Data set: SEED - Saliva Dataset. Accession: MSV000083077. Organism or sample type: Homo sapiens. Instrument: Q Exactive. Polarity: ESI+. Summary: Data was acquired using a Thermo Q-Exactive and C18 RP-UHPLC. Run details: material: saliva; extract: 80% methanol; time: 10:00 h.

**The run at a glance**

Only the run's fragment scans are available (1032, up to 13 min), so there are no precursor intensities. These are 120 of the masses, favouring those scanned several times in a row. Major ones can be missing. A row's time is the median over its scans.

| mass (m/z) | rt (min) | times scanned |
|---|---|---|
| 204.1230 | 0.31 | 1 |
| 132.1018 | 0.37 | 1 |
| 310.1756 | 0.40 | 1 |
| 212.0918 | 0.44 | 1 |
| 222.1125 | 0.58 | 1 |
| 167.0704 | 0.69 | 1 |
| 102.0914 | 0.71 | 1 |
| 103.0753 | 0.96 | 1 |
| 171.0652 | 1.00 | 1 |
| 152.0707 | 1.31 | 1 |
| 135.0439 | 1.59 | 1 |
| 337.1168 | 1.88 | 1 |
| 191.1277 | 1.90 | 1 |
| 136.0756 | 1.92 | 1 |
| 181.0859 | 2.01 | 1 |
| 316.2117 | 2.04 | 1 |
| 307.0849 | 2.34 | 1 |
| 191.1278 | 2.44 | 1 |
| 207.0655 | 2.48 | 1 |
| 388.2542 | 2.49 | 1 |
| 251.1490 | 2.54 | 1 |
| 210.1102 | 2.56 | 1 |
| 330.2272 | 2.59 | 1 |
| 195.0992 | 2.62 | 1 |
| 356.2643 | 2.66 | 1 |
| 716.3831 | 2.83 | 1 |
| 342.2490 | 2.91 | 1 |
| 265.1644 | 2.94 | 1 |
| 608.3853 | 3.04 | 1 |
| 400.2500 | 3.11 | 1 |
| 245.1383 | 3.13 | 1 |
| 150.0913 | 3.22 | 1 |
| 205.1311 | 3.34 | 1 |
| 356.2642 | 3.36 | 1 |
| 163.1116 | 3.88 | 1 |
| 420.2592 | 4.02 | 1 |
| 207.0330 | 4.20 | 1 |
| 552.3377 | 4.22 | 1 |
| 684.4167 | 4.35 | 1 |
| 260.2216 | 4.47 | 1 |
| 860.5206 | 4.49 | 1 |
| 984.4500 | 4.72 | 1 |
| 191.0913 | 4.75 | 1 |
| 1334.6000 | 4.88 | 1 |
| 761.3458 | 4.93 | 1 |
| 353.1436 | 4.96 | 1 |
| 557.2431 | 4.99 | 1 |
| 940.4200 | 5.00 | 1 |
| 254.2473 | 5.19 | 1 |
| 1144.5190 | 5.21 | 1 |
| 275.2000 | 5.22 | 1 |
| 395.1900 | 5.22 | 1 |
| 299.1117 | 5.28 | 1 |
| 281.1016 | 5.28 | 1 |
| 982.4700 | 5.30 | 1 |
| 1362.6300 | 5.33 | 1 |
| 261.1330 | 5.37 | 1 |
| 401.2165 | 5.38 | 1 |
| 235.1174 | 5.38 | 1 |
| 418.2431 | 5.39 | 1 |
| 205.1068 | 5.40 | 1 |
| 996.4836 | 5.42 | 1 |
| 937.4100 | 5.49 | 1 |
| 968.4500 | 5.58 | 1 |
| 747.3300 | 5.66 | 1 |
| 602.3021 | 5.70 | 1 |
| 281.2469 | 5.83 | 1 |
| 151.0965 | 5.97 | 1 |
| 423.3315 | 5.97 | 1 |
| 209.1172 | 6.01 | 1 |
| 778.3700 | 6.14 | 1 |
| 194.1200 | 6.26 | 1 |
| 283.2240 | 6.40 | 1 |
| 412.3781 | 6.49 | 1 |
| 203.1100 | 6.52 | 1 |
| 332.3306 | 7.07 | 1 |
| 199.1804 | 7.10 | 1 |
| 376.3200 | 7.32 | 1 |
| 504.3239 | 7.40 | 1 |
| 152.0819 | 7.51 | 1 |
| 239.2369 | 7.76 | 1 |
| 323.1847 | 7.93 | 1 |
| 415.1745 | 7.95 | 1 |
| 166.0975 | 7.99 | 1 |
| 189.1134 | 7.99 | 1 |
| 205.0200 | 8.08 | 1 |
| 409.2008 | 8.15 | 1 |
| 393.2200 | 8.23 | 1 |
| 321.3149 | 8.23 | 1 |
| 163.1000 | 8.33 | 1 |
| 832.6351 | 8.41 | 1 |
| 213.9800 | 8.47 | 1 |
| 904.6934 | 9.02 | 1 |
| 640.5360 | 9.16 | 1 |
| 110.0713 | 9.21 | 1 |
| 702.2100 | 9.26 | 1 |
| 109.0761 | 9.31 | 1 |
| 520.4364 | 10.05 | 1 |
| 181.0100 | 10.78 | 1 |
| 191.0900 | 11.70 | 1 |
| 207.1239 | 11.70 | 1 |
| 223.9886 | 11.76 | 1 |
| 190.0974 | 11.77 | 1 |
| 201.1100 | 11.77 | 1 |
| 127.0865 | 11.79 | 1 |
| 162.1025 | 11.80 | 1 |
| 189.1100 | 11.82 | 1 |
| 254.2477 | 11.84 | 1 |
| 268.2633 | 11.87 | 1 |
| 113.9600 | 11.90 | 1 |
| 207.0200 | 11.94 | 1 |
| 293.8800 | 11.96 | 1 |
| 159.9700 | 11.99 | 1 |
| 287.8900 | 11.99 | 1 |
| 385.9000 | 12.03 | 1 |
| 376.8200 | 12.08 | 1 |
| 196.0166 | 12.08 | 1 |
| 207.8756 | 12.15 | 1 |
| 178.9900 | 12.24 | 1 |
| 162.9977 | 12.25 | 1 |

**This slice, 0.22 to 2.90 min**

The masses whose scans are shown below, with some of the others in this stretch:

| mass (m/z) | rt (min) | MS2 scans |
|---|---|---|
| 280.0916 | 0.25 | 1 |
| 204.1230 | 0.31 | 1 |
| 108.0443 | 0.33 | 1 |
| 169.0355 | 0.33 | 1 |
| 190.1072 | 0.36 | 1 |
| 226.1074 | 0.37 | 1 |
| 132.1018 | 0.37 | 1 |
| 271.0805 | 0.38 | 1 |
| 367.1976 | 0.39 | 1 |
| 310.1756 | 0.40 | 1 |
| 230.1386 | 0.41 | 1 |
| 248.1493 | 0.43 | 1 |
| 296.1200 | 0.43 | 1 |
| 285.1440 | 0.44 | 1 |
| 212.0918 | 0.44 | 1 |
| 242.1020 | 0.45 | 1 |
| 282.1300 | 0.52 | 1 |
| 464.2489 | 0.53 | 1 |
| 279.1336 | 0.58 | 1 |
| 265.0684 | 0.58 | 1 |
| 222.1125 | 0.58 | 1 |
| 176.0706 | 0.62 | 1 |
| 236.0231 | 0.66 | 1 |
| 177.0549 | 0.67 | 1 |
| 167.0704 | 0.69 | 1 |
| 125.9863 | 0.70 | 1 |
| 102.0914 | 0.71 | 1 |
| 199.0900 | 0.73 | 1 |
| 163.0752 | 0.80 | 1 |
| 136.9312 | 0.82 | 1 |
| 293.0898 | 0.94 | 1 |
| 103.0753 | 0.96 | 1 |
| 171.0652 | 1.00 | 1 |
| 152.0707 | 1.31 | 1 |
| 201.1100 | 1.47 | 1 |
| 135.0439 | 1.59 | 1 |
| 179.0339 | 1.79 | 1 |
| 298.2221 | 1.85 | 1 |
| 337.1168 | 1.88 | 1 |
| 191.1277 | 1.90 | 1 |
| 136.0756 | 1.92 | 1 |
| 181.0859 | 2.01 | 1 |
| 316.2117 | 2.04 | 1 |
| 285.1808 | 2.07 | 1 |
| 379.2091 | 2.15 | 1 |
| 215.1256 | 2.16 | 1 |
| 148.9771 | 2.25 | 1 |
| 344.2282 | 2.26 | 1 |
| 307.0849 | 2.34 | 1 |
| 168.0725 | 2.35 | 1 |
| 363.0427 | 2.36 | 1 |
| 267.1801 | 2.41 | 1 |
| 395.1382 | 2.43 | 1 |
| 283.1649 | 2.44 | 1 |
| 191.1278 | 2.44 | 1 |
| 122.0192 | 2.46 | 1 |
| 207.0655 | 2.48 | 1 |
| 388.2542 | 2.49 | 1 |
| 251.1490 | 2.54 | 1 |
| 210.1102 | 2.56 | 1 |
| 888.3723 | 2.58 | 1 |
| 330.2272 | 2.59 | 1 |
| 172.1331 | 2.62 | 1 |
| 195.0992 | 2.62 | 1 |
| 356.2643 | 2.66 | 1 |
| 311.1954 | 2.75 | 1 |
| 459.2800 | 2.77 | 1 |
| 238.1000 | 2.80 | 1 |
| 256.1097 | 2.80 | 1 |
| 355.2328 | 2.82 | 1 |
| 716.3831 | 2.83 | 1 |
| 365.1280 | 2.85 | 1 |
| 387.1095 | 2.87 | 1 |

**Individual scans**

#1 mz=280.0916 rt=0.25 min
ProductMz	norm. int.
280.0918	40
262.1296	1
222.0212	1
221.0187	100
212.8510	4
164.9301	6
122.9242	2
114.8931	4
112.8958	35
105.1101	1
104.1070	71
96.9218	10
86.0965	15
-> Best structure, with high confidence: Glycero-3-phosphocholine, C[N+](C)(C)CCOP(=O)([O-])OCC(O)CO (C8H20NO6P, [M+Na]+). Likely class: Glycerophospholipids.
Peak formulas, by exact mass:
  280.0918 = C8H20NNaO6P+ precursor
  221.0187 = C5H11NaO6P+ from *CCOP(=O)([O-])OCC(O)CO
  104.1070 = C5H14NO+ choline
  86.0965 = C5H12N+ loss of C3H8NaO6P
Possible structures for C8H20NO6P [M+Na]+ (probability):
  95% Glycero-3-phosphocholine, C[N+](C)(C)CCOP(=O)([O-])OCC(O)CO
  5% not listed

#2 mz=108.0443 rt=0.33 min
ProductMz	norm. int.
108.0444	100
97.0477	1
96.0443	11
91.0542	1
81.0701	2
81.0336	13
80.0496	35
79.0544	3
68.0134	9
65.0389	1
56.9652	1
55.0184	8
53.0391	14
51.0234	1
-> Ion formula C6H6NO+; adduct and structure open.
Peak formulas, by exact mass:
  108.0444 = C6H6NO+ precursor
  81.0336 = C5H5O+ loss of HCN
  80.0496 = C5H6N+ loss of CO
  68.0134 = C3H2NO+ loss of C3H4
  55.0184 = C3H3O+ loss of C3H3N
  53.0391 = C4H5+ loss of C2HNO

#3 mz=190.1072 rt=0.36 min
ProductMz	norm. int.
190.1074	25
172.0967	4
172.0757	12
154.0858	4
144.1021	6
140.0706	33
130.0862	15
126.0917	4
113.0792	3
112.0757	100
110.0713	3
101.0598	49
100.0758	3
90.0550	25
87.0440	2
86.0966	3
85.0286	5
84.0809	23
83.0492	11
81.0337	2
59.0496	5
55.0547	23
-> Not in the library, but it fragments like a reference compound (CC(NCCCC(=O)O)C(=O)O) offset by +14.0157 = +CH2. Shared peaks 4, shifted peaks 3. That gives C8H15NO4 ([M+H]+). The scaffold is a hypothesis.
Peak formulas, by exact mass:
  190.1074 = C8H16NO4+ precursor
  172.0967 = C8H14NO3+ loss of H2O
  154.0858 = C8H12NO2+ loss of 2 H2O
  144.1021 = C7H14NO2+ loss of CH2O2
  140.0706 = C7H10NO2+
  130.0862 = C6H12NO2+ loss of C2H4O2
  126.0917 = C7H12NO+ loss of CH2O2 + H2O
  112.0757 = C6H10NO+ loss of C2H6O3
  101.0598 = C5H9O2+ loss of C3H7NO2
  90.0550 = C3H8NO2+ loss of C5H8O2
  87.0440 = C4H7O2+ loss of C4H9NO2
  84.0809 = C5H10N+ loss of C3H6O4
  83.0492 = C5H7O+ loss of C3H9NO3

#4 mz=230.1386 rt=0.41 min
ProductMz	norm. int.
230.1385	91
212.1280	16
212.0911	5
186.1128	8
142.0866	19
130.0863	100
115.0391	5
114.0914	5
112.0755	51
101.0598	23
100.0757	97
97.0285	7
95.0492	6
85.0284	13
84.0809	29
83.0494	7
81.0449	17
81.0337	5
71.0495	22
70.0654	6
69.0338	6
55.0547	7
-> Ion formula C11H20NO4+; adduct and structure open.
Peak formulas, by exact mass:
  230.1385 = C11H20NO4+ precursor
  212.1280 = C11H18NO3+ loss of H2O
  186.1128 = C9H16NO3+ loss of C2H4O
  142.0866 = C7H12NO2+ loss of C4H8O2
  130.0863 = C6H12NO2+ loss of C5H8O2
  115.0391 = C5H7O3+ loss of C6H13NO
  114.0914 = C6H12NO+ loss of C5H8O3
  112.0755 = C6H10NO+ loss of C5H10O3
  101.0598 = C5H9O2+ loss of C6H11NO2
  100.0757 = C5H10NO+ loss of C6H10O3
  97.0285 = C5H5O2+ loss of C6H15NO2
  95.0492 = C6H7O+ loss of C5H13NO3
  85.0284 = C4H5O2+ loss of C7H15NO2
  84.0809 = C5H10N+ loss of C6H10O4
  83.0494 = C5H7O+ loss of C6H13NO3
  81.0337 = C5H5O+ loss of C6H15NO3
  71.0495 = C4H7O+ loss of C7H13NO3
  70.0654 = C4H8N+ loss of C7H12O4
  69.0338 = C4H5O+ loss of C7H15NO3
  55.0547 = C4H7+ loss of C7H13NO4

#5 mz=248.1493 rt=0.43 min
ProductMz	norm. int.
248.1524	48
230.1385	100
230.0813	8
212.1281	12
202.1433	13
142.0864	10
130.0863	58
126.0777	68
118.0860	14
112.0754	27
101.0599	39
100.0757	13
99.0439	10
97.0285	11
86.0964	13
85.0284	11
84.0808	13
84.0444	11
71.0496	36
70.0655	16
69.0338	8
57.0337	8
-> Ion C11H22NO5+, likely [M+H]+ of C11H21NO5; structure open.
Peak formulas, by exact mass:
  230.1385 = C11H20NO4+ loss of H2O
  212.1281 = C11H18NO3+ loss of 2 H2O
  202.1433 = C10H20NO3+ loss of CH2O2
  142.0864 = C7H12NO2+ loss of C4H10O3
  130.0863 = C6H12NO2+ loss of C5H10O3
  118.0860 = C5H12NO2+ loss of C6H10O3
  112.0754 = C6H10NO+ loss of C5H12O4
  101.0599 = C5H9O2+ loss of C6H13NO3
  100.0757 = C5H10NO+ loss of C6H12O4
  99.0439 = C5H7O2+ loss of C6H15NO3
  97.0285 = C5H5O2+
  86.0964 = C5H12N+ loss of C6H10O5
  85.0284 = C4H5O2+ loss of C7H17NO3
  84.0808 = C5H10N+ loss of C6H12O5
  84.0444 = C4H6NO+ loss of C7H16O4
  71.0496 = C4H7O+ loss of C7H15NO4
  70.0655 = C4H8N+ loss of C7H14O5
  69.0338 = C4H5O+ loss of C7H17NO4
  57.0337 = C3H5O+ loss of C8H17NO4

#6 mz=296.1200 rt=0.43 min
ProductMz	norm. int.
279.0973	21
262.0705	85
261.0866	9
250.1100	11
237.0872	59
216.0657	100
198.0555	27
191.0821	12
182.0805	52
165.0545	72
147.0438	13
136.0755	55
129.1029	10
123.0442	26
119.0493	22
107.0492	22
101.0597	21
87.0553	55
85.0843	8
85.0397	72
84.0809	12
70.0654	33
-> Small ions: 136.0755 C8H10NO+, 129.1029 C6H13N2O+, 123.0442 C7H7O2+, 107.0492 C7H7O+, 101.0597 C5H9O2+, 87.0553 C3H7N2O+, 85.0397 C3H5N2O+, 84.0809 C5H10N+, 70.0654 C4H8N+.

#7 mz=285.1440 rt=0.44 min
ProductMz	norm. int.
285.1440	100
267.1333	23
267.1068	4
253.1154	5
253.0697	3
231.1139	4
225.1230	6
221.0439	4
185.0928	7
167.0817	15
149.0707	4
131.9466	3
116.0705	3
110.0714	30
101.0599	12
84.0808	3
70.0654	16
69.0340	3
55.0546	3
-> Ion formula probably C13H21N2O5+. This ion alone may not settle the call.
Peak formulas, by exact mass:
  285.1440 = C13H21N2O5+ precursor
  267.1333 = C13H19N2O4+ loss of H2O
  225.1230 = C11H17N2O3+ loss of C2H4O2
  185.0928 = C8H13N2O3+ loss of C5H8O2
  167.0817 = C8H11N2O2+ loss of C5H10O3
  149.0707 = C8H9N2O+ loss of C5H12O4
  116.0705 = C5H10NO2+ loss of C8H11NO3
  101.0599 = C5H9O2+ loss of C8H12N2O3
  84.0808 = C5H10N+
  70.0654 = C4H8N+
  69.0340 = C4H5O+
  55.0546 = C4H7+

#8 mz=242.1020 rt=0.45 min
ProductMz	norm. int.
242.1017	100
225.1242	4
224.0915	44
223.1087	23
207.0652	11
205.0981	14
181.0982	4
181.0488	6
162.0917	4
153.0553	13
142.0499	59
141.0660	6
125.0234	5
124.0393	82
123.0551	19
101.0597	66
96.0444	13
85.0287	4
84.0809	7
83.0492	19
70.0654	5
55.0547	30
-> Ion C11H16NO5+, likely [M+H]+ of C11H15NO5; structure open.
Peak formulas, by exact mass:
  242.1017 = C11H16NO5+ precursor
  224.0915 = C11H14NO4+ loss of H2O
  207.0652 = C11H11O4+ loss of H2O + NH3
  181.0488 = C9H9O4+ loss of C2H7NO
  162.0917 = C10H12NO+ loss of CH4O4
  153.0553 = C8H9O3+ loss of C3H7NO2
  142.0499 = C6H8NO3+ loss of C5H8O2
  125.0234 = C6H5O3+ loss of C5H11NO2
  124.0393 = C6H6NO2+ loss of C5H10O3
  101.0597 = C5H9O2+ loss of C6H7NO3
  96.0444 = C5H6NO+ loss of C6H10O4
  85.0287 = C4H5O2+ loss of C7H11NO3
  84.0809 = C5H10N+ loss of C6H6O5
  83.0492 = C5H7O+ loss of C6H9NO4
  70.0654 = C4H8N+ loss of C7H8O5
  55.0547 = C4H7+ loss of C7H9NO5

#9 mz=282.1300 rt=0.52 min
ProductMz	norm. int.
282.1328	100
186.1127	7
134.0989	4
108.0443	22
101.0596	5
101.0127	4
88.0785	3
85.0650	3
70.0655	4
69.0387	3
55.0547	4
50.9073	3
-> Ion formula probably C12H21NNaO5+. This ion alone may not settle the call.
Peak formulas, by exact mass:
  282.1328 = C12H21NNaO5+ precursor
  186.1127 = C9H16NO3+ loss of C3H5NaO2
  108.0443 = C6H6NO+
  101.0596 = C5H9O2+ loss of C7H12NNaO3
  85.0650 = C5H9O+ loss of C7H12NNaO4
  70.0655 = C4H8N+
  55.0547 = C4H7+

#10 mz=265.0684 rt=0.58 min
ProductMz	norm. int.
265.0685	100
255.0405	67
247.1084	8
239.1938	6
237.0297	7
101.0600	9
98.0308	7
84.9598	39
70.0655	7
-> Small ions: 101.0600 C5H9O2+, 70.0655 C4H8N+.

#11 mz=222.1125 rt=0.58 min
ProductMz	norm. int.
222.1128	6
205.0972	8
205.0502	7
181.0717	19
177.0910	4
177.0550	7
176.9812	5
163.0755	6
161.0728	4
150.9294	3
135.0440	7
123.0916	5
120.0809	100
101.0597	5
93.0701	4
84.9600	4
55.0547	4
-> Ion C12H16NO3+, likely [M+H]+ of C12H15NO3; structure open.
Peak formulas, by exact mass:
  222.1128 = C12H16NO3+ precursor
  177.0550 = C10H9O3+ loss of C2H7N
  163.0755 = C10H11O2+ loss of C2H5NO
  135.0440 = C8H7O2+ loss of C4H9NO
  120.0809 = C8H10N+ loss of C4H6O3
  101.0597 = C5H9O2+ loss of C7H7NO
  55.0547 = C4H7+ loss of C8H9NO3

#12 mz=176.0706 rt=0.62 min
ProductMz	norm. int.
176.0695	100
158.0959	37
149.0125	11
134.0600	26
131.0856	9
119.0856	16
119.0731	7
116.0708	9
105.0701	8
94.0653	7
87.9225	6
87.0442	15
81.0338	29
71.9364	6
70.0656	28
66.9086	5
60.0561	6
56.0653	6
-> Ion C10H10NO2+, likely [M+H]+ of C10H9NO2; structure open.

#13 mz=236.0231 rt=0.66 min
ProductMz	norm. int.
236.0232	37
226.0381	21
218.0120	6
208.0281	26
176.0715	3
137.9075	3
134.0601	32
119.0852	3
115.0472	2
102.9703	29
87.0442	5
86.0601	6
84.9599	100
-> Precursor loses CO to 208.0281. Small ions: 86.0601 C4H8NO+.

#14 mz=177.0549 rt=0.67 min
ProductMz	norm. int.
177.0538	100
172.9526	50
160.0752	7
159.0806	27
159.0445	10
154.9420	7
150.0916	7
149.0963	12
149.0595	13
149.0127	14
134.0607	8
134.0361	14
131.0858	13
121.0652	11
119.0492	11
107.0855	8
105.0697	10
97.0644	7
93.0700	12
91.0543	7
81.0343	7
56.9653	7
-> Ion formula probably C10H9O3+.

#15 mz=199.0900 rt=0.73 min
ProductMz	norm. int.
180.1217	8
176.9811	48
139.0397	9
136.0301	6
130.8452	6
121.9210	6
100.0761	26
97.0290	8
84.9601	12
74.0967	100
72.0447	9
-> Small ions: 100.0761 C5H10NO+, 74.0967 C4H12N+, 72.0447 C3H6NO+.

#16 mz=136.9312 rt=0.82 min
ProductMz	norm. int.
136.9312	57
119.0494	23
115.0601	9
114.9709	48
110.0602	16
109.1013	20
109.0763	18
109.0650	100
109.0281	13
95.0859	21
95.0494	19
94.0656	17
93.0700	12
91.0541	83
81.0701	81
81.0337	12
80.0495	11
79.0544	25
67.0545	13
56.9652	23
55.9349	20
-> Precursor loses HPO3 to 56.9652.

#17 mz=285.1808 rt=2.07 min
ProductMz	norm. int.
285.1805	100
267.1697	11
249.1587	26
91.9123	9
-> Ion formula probably C14H25N2O4+. A better scan would help confirm this.

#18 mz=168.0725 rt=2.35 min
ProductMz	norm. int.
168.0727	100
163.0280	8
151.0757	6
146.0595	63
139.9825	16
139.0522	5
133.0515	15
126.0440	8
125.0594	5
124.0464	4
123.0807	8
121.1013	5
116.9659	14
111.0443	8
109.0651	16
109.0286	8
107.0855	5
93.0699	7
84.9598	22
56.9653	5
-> Small ions: 107.0855 C8H11+, 93.0699 C7H9+.

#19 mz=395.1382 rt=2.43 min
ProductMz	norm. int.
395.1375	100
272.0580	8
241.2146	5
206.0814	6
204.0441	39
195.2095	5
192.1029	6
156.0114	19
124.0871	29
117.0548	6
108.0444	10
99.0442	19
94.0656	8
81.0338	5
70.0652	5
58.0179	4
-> Ion C17H23N4O5S+, likely [M+H]+ of C17H22N4O5S; structure open. Likely class: Benzene and substituted derivatives.
Peak formulas, by exact mass:
  395.1375 = C17H23N4O5S+ precursor
  272.0580 = C11H14NO5S+ loss of C6H9N3
  206.0814 = C11H12NO3+ loss of C6H11N3O2S
  192.1029 = C11H14NO2+
  156.0114 = C6H6NO2S+
  124.0871 = C6H10N3+
  117.0548 = C5H9O3+
  108.0444 = C6H6NO+
  99.0442 = C5H7O2+
  94.0656 = C6H8N+
  81.0338 = C5H5O+
  70.0652 = C4H8N+

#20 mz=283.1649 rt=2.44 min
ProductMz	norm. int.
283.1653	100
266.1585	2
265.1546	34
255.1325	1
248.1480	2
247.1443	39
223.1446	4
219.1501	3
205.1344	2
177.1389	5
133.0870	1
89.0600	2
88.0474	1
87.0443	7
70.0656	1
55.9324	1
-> Ion C14H23N2O4+, likely [M+H]+ of C14H22N2O4; structure open.
Peak formulas, by exact mass:
  283.1653 = C14H23N2O4+ precursor
  265.1546 = C14H21N2O3+ loss of H2O
  247.1443 = C14H19N2O2+ loss of 2 H2O
  223.1446 = C12H19N2O2+ loss of C2H4O2
  219.1501 = C13H19N2O+ loss of CH2O2 + H2O
  205.1344 = C12H17N2O+ loss of C2H6O3
  177.1389 = C11H17N2+ loss of C3H6O4
  87.0443 = C4H7O2+ loss of C10H16N2O2

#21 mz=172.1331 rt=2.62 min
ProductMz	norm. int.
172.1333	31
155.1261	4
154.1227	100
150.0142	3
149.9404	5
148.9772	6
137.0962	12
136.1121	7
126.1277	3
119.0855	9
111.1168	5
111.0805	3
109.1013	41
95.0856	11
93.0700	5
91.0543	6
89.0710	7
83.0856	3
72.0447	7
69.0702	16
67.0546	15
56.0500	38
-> Ion C9H18NO2+, likely [M+H]+ of C9H17NO2; structure open.
Peak formulas, by exact mass:
  172.1333 = C9H18NO2+ precursor
  154.1227 = C9H16NO+ loss of H2O
  137.0962 = C9H13O+ loss of H2O + NH3
  136.1121 = C9H14N+ loss of 2 H2O
  119.0855 = C9H11+ loss of 2 H2O + NH3
  111.1168 = C8H15+ loss of CH3NO2
  109.1013 = C8H13+ loss of CH5NO2
  95.0856 = C7H11+ loss of C2H7NO2
  93.0700 = C7H9+
  91.0543 = C7H7+
  72.0447 = C3H6NO+ loss of C6H12O
  69.0702 = C5H9+ loss of C4H9NO2
  67.0546 = C5H7+ loss of C4H11NO2
  56.0500 = C3H6N+ loss of C6H12O2

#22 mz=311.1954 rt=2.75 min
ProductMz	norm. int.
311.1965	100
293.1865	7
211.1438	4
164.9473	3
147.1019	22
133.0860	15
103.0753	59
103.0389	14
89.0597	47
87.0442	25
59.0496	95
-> Ranked ion formulas (unconfirmed): C16H27N2O4+ 0.80. The first would be C16H26N2O4 as [M+H]+. Under C16H27N2O4+: peaks explained: 293.1865 C16H25N2O3+, 211.1438 C11H19N2O2+, 147.1019 C7H15O3+, 103.0753 C5H11O2+, 103.0389 C4H7O3+, 87.0442 C4H7O2+, 59.0496 C3H7O+.

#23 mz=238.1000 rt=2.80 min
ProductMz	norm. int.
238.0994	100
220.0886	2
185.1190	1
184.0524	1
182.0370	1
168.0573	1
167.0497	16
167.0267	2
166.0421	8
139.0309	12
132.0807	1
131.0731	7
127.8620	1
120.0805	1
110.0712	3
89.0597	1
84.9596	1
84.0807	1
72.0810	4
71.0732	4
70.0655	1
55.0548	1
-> Ion formula C13H17ClNO+; adduct and structure open. Likely class: Oxazinanes.
Peak formulas, by exact mass:
  238.0994 = C13H17ClNO+ precursor
  220.0886 = C13H15ClN+ loss of H2O
  184.0524 = C9H11ClNO+ loss of C4H6
  182.0370 = C9H9ClNO+ loss of C4H8
  168.0573 = C9H11ClN+ loss of C4H6O
  167.0497 = C9H10ClN+•
  167.0267 = C9H8ClO+ loss of C4H9N
  166.0421 = C9H9ClN+ loss of C4H8O
  139.0309 = C8H8Cl+ loss of C5H9NO
  132.0807 = C9H10N+ loss of C4H7ClO
  131.0731 = C9H9N+•
  120.0805 = C8H10N+ loss of C5H7ClO
  84.0807 = C5H10N+ loss of C8H7ClO
  72.0810 = C4H10N+ loss of C9H7ClO
  70.0655 = C4H8N+ loss of C9H9ClO
  55.0548 = C4H7+ loss of C9H10ClNO

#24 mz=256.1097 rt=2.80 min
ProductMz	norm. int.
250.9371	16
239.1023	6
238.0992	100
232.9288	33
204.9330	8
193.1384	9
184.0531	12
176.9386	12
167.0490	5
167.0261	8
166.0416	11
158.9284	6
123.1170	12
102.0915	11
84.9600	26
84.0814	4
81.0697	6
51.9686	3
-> Tentatively Radafaxine, CC1NC(C)(C)COC1(O)c1cccc(Cl)c1 (C13H18ClNO2, [M+H]+).
Peak formulas, by exact mass:
  238.0992 = C13H17ClNO+ loss of H2O
  184.0531 = C9H11ClNO+ loss of C4H8O
  167.0261 = C9H8ClO+ loss of C4H11NO
  166.0416 = C9H9ClN+ loss of C4H10O2
  123.1170 = C9H15+ loss of C4H4ClNO2
  102.0915 = C5H12NO+ loss of C8H7ClO
  84.0814 = C5H10N+ loss of C8H9ClO2
  81.0697 = C6H9+ loss of C7H10ClNO2
Possible structures for C13H18ClNO2 [M+H]+ (probability):
  53% Radafaxine, CC1NC(C)(C)COC1(O)c1cccc(Cl)c1
  29% hydroxybupropion, CC(NC(C)(C)CO)C(=O)c1cccc(Cl)c1
  9% 2-(4-chlorophenyl)-3,5,5-trimethylmorpholin-2-ol, CC1NC(C)(C)COC1(O)c1ccc(Cl)cc1
  9% not listed

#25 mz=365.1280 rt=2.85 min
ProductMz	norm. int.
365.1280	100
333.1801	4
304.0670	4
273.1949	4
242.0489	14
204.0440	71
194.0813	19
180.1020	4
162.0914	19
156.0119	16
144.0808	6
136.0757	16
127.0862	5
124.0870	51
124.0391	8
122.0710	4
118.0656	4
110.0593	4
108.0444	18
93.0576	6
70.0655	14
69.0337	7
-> Ion C16H21N4O4S+, likely [M+H]+ of C16H20N4O4S; structure open. Likely class: Benzene and substituted derivatives.
Peak formulas, by exact mass:
  365.1280 = C16H21N4O4S+ precursor
  242.0489 = C10H12NO4S+ loss of C6H9N3
  194.0813 = C10H12NO3+ loss of C6H9N3OS
  180.1020 = C10H14NO2+ loss of C6H7N3O2S
  162.0914 = C10H12NO+
  156.0119 = C6H6NO2S+
  144.0808 = C10H10N+
  136.0757 = C8H10NO+
  127.0862 = C6H11N2O+
  124.0870 = C6H10N3+
  124.0391 = C6H6NO2+
  122.0710 = C6H8N3+
  118.0656 = C8H8N+
  110.0593 = C6H8NO+
  108.0444 = C6H6NO+
  70.0655 = C4H8N+
  69.0337 = C4H5O+

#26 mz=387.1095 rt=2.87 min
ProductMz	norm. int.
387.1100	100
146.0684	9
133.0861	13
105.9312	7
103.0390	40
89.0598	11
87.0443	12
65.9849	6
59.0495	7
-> Appears at about the same time as scan 25, and together they fit one molecule, C16H20N4O4S, as [M+H]+ there and [M+Na]+ here. The ion is then C16H20N4NaO4S+.
Peak formulas, by exact mass:
  387.1100 = C16H20N4NaO4S+ precursor
  146.0684 = C6H9N3Na+
  103.0390 = C4H7O3+
  87.0443 = C4H7O2+
  59.0495 = C3H7O+

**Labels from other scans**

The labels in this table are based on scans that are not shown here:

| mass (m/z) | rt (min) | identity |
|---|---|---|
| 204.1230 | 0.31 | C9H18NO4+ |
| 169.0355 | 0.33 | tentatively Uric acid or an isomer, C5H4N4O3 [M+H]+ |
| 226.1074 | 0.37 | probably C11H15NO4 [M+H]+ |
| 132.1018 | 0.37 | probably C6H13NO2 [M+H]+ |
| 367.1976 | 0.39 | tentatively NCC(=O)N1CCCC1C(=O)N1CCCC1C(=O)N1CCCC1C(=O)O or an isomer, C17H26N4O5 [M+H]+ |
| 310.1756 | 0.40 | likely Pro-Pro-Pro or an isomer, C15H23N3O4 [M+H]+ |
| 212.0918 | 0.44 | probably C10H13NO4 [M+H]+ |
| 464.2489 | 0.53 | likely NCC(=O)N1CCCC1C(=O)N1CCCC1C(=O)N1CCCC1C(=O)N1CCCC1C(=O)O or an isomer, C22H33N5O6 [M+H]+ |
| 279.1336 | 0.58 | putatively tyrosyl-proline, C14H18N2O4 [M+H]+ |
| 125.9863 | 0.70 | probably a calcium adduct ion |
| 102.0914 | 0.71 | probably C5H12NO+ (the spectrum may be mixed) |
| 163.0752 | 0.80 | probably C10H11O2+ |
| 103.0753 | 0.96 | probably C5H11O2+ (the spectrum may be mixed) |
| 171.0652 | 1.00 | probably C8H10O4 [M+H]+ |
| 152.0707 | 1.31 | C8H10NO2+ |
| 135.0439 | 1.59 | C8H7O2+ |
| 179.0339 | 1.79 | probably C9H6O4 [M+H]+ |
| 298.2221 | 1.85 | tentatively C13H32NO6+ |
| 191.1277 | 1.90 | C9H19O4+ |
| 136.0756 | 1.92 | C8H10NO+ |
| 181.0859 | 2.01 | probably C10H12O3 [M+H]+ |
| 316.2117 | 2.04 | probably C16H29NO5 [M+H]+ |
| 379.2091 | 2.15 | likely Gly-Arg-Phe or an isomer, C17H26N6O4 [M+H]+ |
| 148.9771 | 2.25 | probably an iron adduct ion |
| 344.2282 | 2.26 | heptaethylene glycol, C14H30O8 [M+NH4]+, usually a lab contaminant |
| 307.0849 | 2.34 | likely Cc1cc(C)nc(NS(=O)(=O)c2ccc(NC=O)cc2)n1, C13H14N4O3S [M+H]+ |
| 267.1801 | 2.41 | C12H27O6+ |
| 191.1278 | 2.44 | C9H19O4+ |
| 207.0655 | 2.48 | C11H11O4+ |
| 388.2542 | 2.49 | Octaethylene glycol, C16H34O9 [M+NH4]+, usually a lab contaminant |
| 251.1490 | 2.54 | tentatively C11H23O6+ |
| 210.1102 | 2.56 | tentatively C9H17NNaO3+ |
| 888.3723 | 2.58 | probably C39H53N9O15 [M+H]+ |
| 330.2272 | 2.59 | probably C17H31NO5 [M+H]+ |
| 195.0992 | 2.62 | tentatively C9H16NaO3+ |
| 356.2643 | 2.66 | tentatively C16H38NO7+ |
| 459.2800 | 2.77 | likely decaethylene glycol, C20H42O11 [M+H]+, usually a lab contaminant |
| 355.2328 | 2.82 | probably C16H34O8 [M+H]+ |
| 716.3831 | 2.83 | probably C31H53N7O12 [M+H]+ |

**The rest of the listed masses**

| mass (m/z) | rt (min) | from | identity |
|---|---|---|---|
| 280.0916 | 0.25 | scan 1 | Glycero-3-phosphocholine, C8H20NO6P [M+Na]+ |
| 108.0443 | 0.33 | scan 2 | C6H6NO+ |
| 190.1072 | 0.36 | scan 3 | probably C8H15NO4 [M+H]+ |
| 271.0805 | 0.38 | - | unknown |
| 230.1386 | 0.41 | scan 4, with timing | probably [M+H-H2O]+ of the molecule that gives 248.1493 (C11H21NO5) |
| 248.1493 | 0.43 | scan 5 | probably C11H21NO5 [M+H]+ |
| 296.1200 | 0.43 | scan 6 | unknown |
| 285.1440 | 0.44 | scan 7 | tentatively C13H21N2O5+ |
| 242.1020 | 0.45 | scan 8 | probably C11H15NO5 [M+H]+ |
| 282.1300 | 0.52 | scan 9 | tentatively C12H21NNaO5+ |
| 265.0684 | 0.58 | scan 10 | unknown |
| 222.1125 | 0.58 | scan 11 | probably C12H15NO3 [M+H]+ |
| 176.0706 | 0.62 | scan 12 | probably C10H9NO2 [M+H]+ |
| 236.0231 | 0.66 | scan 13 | unknown |
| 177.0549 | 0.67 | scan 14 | tentatively C10H9O3+ |
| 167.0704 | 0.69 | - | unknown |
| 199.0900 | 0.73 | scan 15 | unknown |
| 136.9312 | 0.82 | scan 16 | unknown |
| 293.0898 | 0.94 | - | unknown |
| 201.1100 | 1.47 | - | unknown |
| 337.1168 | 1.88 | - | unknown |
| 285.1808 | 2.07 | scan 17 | tentatively C14H25N2O4+ |
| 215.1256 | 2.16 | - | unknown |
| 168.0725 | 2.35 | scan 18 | unknown |
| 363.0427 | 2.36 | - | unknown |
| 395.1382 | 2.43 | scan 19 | probably C17H22N4O5S [M+H]+ |
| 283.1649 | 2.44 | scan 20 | probably C14H22N2O4 [M+H]+ |
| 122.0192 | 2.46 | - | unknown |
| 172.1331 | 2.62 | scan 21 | probably C9H17NO2 [M+H]+ |
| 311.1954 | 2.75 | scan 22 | unknown |
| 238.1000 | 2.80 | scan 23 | C13H17ClNO+ |
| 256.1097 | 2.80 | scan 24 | tentatively Radafaxine, C13H18ClNO2 [M+H]+ |
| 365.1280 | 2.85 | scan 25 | probably C16H20N4O4S [M+H]+ |
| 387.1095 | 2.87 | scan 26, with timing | probably [M+Na]+ of the molecule that gives 365.1280 (C16H20N4O4S) |

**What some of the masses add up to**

- At 0.43 min, 2 masses probably come from one molecule, C11H21NO5: 248.1493 [M+H]+ and 230.1386 [M+H-H2O]+.
- At 2.85 min, 2 masses probably come from one molecule, C16H20N4O4S: 365.1280 [M+H]+ and 387.1095 [M+Na]+.